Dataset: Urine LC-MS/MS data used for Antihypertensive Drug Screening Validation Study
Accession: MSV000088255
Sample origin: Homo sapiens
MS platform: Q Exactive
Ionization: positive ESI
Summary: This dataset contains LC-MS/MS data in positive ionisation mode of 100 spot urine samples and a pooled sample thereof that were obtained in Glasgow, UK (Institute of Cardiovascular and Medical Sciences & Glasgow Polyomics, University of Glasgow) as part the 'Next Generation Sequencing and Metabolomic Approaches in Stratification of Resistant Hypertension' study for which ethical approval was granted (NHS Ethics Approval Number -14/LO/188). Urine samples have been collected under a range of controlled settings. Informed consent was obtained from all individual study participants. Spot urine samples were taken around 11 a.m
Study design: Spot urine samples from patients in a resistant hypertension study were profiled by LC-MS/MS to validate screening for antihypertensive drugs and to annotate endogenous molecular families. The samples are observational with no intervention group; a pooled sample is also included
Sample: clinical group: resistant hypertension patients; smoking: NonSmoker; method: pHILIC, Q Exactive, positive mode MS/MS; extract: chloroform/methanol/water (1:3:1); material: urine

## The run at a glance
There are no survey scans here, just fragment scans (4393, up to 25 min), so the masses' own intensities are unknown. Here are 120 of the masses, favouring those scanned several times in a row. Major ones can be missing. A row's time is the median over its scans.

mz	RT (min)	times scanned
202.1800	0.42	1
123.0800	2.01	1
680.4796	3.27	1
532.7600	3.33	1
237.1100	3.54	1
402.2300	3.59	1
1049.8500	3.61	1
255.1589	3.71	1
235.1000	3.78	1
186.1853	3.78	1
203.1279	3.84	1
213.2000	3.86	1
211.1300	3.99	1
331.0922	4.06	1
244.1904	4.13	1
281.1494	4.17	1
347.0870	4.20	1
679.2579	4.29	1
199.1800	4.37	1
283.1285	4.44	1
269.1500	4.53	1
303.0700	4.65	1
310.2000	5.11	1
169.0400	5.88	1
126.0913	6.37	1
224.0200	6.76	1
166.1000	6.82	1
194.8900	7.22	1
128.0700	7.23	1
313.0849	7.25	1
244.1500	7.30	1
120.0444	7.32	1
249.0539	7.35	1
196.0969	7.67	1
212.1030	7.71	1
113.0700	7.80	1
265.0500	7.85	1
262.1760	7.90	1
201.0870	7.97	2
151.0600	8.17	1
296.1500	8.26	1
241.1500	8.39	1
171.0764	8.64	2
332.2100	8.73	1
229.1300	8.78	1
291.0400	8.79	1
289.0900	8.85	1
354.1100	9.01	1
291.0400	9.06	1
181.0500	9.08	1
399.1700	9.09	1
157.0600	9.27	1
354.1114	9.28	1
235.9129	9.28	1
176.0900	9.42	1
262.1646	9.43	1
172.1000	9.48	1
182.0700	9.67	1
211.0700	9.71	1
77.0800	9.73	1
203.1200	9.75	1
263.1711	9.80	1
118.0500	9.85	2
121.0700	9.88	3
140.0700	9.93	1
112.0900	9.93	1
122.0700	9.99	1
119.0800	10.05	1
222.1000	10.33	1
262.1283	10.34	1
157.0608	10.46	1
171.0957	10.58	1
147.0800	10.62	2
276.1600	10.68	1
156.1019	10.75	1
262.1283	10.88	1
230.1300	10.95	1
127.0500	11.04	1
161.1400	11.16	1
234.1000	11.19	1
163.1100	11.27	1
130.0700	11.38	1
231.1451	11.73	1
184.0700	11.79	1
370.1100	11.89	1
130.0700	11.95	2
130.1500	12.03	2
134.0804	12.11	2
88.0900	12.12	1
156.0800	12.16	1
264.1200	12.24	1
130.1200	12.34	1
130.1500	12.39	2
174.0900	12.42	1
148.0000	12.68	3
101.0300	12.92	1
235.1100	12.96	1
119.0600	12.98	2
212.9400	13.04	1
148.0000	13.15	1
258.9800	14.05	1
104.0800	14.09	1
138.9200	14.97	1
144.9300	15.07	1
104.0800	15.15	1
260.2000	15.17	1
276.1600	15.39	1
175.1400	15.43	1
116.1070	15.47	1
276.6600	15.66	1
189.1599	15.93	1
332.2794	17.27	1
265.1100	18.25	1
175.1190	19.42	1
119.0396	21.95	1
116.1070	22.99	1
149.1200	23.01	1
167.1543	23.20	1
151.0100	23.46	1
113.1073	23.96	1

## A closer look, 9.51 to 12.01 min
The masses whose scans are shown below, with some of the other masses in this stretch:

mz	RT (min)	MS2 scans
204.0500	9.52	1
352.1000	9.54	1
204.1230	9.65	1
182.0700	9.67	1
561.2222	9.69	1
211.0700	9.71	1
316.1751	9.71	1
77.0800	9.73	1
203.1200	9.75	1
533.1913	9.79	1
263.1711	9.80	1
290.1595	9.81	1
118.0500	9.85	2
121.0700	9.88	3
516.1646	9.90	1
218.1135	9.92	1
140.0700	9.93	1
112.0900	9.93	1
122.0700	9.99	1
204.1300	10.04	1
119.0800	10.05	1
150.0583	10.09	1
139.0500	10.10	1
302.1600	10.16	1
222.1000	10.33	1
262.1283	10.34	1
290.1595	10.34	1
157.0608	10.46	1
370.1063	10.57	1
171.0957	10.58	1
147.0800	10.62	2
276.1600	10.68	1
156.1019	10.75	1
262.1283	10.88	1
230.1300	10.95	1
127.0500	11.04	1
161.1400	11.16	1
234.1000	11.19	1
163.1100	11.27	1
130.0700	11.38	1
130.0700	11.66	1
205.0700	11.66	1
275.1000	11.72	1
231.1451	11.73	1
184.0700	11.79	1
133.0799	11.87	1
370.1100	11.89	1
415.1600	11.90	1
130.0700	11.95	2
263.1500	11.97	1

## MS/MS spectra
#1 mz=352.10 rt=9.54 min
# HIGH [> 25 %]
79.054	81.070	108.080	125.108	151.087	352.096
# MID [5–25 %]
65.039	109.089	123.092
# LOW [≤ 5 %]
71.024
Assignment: By mass alone: 151.087 C8H11N2O+, 125.108 C7H13N2+, 108.080 C7H10N+, 81.070 C6H9+, 79.054 C6H7+, 65.039 C5H5+.

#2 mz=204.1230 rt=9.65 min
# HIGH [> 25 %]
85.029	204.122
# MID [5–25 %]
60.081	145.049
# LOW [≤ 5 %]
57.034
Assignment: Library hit: Acetylcarnitine; C9H17NO4; [M+H]+; CC(=O)OC(CC(=O)[O-])C[N+](C)(C)C.
Assigned peaks:
  57.034 C3H5O+
  60.081 C3H10N+ protonated trimethylamine
  85.029 C4H5O2+ acylcarnitine marker
  145.049 C6H9O4+ (loss of C3H9N)
  204.122 precursor

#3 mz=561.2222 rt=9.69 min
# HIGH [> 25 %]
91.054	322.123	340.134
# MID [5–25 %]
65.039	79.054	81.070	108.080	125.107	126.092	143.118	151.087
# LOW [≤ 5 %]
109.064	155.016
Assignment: By mass alone: 151.087 C8H11N2O+, 143.118 C7H15N2O+, 126.092 C7H12NO+, 125.107 C7H13N2+, 108.080 C7H10N+, 91.054 C7H7+, 81.070 C6H9+, 79.054 C6H7+, 65.039 C5H5+. Possible markers: 91.054 (benzyl or tropylium).

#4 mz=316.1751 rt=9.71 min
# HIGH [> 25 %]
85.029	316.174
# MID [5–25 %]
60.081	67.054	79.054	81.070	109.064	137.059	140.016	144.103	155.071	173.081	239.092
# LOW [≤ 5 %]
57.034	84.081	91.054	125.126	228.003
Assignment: [M+H]+ of CAR 8:2;O2, C15H25NO6 (rule-based lipid annotation).
Assigned peaks:
  57.034 C3H5O+
  60.081 C3H10N+
  67.054 C5H7+
  79.054 C6H7+
  81.070 C6H9+
  85.029 C4H5O2+
  91.054 C7H7+
  109.064 C7H9O+
  137.059 C8H9O2+
  144.103 C7H14NO2+
  155.071 C8H11O3+
  173.081 C8H13O4+
  239.092 C12H15O5+
  316.174 precursor

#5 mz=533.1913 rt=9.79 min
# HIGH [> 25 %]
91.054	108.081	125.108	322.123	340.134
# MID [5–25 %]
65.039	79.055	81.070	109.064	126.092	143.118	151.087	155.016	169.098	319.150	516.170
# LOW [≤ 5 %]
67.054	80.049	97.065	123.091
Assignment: By mass alone: 169.098 C8H13N2O2+, 151.087 C8H11N2O+, 143.118 C7H15N2O+, 126.092 C7H12NO+, 125.108 C7H13N2+, 108.081 C7H10N+, 91.054 C7H7+, 81.070 C6H9+, 79.055 C6H7+, 65.039 C5H5+. Possible markers: 91.054 (benzyl or tropylium).

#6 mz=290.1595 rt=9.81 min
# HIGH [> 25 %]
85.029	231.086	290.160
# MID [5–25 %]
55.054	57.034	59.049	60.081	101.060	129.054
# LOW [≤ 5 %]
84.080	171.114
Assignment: CAR 6:1;O2, C13H23NO6, [M+H]+ (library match).
Assigned peaks:
  55.054 C4H7+
  57.034 C3H5O+
  59.049 C3H7O+
  60.081 C3H10N+
  85.029 C4H5O2+
  101.060 C5H9O2+
  129.054 C6H9O3+
  231.086 C10H15O6+ (loss of C3H9N)
  290.160 precursor

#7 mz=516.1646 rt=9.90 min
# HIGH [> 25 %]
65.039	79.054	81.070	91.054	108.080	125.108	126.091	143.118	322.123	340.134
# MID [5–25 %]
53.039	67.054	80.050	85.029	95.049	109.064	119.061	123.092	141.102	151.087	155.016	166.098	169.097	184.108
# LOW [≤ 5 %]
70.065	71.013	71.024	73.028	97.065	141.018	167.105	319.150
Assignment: By mass alone: 169.097 C8H13N2O2+, 166.098 C8H12N3O+, 151.087 C8H11N2O+, 143.118 C7H15N2O+, 126.091 C7H12NO+, 125.108 C7H13N2+, 123.092 C7H11N2+, 119.061 C7H7N2+, 109.064 C7H9O+, 108.080 C7H10N+, 95.049 C6H7O+, 91.054 C7H7+, 85.029 C4H5O2+, 81.070 C6H9+, 80.050 C5H6N+, 79.054 C6H7+, 67.054 C5H7+, 65.039 C5H5+, 53.039 C4H5+. Possible markers: 91.054 (benzyl or tropylium).

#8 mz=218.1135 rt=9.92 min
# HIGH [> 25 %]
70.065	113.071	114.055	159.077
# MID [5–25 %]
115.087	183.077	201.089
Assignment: [M+H]+ of Acetylcitrulline (C8H15N3O4); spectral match. CC(=O)NC(CCCNC(N)=O)C(=O)O.
Assigned peaks:
  70.065 C4H8N+
  113.071 C5H9N2O+
  114.055 C5H8NO2+
  115.087 C5H11N2O+
  159.077 C6H11N2O3+ from *C(CCCNC(N)=O)C(=O)O
  183.077 C8H11N2O3+ (loss of H2O + NH3)

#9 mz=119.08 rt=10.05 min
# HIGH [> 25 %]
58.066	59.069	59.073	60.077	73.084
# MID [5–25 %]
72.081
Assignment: By mass alone: 72.081 C4H10N+, 58.066 C3H8N+.

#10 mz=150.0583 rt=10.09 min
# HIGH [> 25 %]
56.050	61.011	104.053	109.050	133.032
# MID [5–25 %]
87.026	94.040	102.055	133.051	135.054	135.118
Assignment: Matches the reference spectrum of Methionine. Formula C5H11NO2S, ion [M+H]+, structure CSCCC(N)C(=O)O.
Assigned peaks:
  56.050 C3H6N+ (loss of C2H6O2S)
  61.011 C2H5S+ (loss of C3H7NO2)
  87.026 C4H7S+ (loss of CH5NO2)
  102.055 C4H8NO2+ (loss of CH4S)
  104.053 C4H10NS+ (loss of CH2O2)
  133.032 C5H9O2S+ (loss of NH3)

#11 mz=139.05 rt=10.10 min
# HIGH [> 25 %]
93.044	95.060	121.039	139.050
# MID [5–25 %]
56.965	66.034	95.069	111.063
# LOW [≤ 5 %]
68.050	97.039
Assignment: Urocanic acid, C6H6N2O2, [M+H]+, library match (level 2). SMILES O=C(O)C=Cc1cnc[nH]1.
Assigned peaks:
  66.034 C4H4N+ (loss of C2H3NO2)
  68.050 C4H6N+ (loss of C2HNO2)
  93.044 C5H5N2+ (loss of CH2O2)
  95.060 C5H7N2+ (loss of CO2)
  97.039 C4H5N2O+ (loss of C2H2O)
  121.039 C6H5N2O+ (loss of H2O)
  139.050 precursor

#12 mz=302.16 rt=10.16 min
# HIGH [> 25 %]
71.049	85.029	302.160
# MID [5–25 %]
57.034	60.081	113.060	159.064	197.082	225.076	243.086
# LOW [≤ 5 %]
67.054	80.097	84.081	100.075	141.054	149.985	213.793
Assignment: acylcarnitine; CAR 7:2;O2; C14H23NO6; [M+H]+.
Assigned peaks:
  57.034 C3H5O+
  60.081 C3H10N+
  67.054 C5H7+
  71.049 C4H7O+
  84.081 C5H10N+
  85.029 C4H5O2+
  100.075 C5H10NO+
  113.060 C6H9O2+
  141.054 C7H9O3+
  159.064 C7H11O4+
  197.082 C10H13O4+
  225.076 C11H13O5+
  243.086 C11H15O6+ (loss of C3H9N)
  302.160 precursor

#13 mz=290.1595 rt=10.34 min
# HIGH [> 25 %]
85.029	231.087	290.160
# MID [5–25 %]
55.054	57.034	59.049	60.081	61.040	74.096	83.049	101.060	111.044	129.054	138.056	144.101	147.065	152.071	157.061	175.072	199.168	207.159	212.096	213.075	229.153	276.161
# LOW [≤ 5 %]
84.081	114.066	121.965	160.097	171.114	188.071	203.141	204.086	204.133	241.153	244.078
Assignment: Lipid: CAR 6:1;O2 (C13H23NO6, [M+H]+). Only the carbons, unsaturation and extra oxygens of the chain are known.
Assigned peaks:
  55.054 C4H7+
  57.034 C3H5O+
  59.049 C3H7O+
  60.081 C3H10N+
  74.096 C4H12N+
  83.049 C5H7O+
  84.081 C5H10N+
  85.029 C4H5O2+
  101.060 C5H9O2+
  111.044 C6H7O2+
  129.054 C6H9O3+
  138.056 C7H8NO2+
  144.101 C7H14NO2+
  147.065 C6H11O4+
  152.071 C8H10NO2+
  160.097 C7H14NO3+
  188.071 C11H10NO2+
  204.086 C8H14NO5+ (loss of C5H10O)
  207.159 C10H23O4+ (loss of C3HNO2)
  213.075 C10H13O5+
  231.087 C10H15O6+ (loss of C3H9N)
  290.160 precursor

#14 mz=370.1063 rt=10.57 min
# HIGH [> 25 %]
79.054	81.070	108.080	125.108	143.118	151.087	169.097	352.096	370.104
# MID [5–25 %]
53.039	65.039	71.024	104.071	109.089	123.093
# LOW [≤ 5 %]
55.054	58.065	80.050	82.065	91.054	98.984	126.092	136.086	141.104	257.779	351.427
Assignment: By mass alone: 169.097 C8H13N2O2+, 151.087 C8H11N2O+, 143.118 C7H15N2O+, 125.108 C7H13N2+, 108.080 C7H10N+, 104.071 C4H10NO2+, 91.054 C7H7+, 81.070 C6H9+, 79.054 C6H7+, 71.024 C2H3N2O+, 65.039 C5H5+, 53.039 C4H5+.

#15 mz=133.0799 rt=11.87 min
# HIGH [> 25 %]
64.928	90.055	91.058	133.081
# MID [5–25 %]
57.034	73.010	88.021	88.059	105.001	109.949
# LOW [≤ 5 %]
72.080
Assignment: Tentative composition C4H10N3O2+. The selected precursor is its M+1 isotope peak.

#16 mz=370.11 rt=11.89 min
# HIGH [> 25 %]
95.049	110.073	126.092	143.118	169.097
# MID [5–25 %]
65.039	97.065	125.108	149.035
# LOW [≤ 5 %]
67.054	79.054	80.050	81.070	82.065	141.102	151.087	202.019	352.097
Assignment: By mass alone: 169.097 C8H13N2O2+, 143.118 C7H15N2O+, 126.092 C7H12NO+, 125.108 C7H13N2+, 97.065 C6H9O+, 95.049 C6H7O+, 65.039 C5H5+.

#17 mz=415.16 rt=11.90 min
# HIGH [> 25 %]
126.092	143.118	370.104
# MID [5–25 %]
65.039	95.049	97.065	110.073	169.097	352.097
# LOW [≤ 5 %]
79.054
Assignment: By mass alone: 169.097 C8H13N2O2+, 143.118 C7H15N2O+, 126.092 C7H12NO+, 97.065 C6H9O+, 65.039 C5H5+.

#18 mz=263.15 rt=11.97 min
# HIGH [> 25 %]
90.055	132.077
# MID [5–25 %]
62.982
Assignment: The ion at 132.077 would be the monomer if this is a proton-bound dimer. By mass alone: 90.055 C3H8NO2+.

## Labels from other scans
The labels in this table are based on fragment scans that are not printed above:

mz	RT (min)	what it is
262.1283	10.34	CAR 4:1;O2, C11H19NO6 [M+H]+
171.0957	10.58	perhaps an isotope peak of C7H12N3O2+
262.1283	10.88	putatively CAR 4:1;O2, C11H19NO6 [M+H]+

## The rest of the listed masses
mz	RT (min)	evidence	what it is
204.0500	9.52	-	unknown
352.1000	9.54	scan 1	unknown
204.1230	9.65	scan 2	putatively Acetylcarnitine, C9H17NO4 [M+H]+
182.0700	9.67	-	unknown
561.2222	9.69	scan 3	unknown
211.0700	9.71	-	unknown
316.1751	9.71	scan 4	CAR 8:2;O2, C15H25NO6 [M+H]+
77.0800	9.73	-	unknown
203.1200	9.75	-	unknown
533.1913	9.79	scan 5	unknown
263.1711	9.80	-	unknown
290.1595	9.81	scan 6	putatively CAR 6:1;O2, C13H23NO6 [M+H]+
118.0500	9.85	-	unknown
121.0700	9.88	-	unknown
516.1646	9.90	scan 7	unknown
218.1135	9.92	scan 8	putatively Acetylcitrulline, C8H15N3O4 [M+H]+
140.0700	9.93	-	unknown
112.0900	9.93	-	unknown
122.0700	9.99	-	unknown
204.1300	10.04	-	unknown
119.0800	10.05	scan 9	unknown
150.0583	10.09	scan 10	putatively Methionine, C5H11NO2S [M+H]+
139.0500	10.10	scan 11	putatively Urocanic acid, C6H6N2O2 [M+H]+
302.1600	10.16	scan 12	CAR 7:2;O2, C14H23NO6 [M+H]+
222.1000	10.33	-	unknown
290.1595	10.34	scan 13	CAR 6:1;O2, C13H23NO6 [M+H]+
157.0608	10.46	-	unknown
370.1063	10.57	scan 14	unknown
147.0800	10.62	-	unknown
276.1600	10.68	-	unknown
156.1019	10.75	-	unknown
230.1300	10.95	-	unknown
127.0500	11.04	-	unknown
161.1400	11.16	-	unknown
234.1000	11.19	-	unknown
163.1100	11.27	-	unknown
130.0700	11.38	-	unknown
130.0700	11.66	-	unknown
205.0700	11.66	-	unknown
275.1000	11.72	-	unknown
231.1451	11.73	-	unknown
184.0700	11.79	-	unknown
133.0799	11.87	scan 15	perhaps an isotope peak of C4H10N3O2+
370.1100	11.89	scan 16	unknown
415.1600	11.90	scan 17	unknown
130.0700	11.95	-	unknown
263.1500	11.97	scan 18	unknown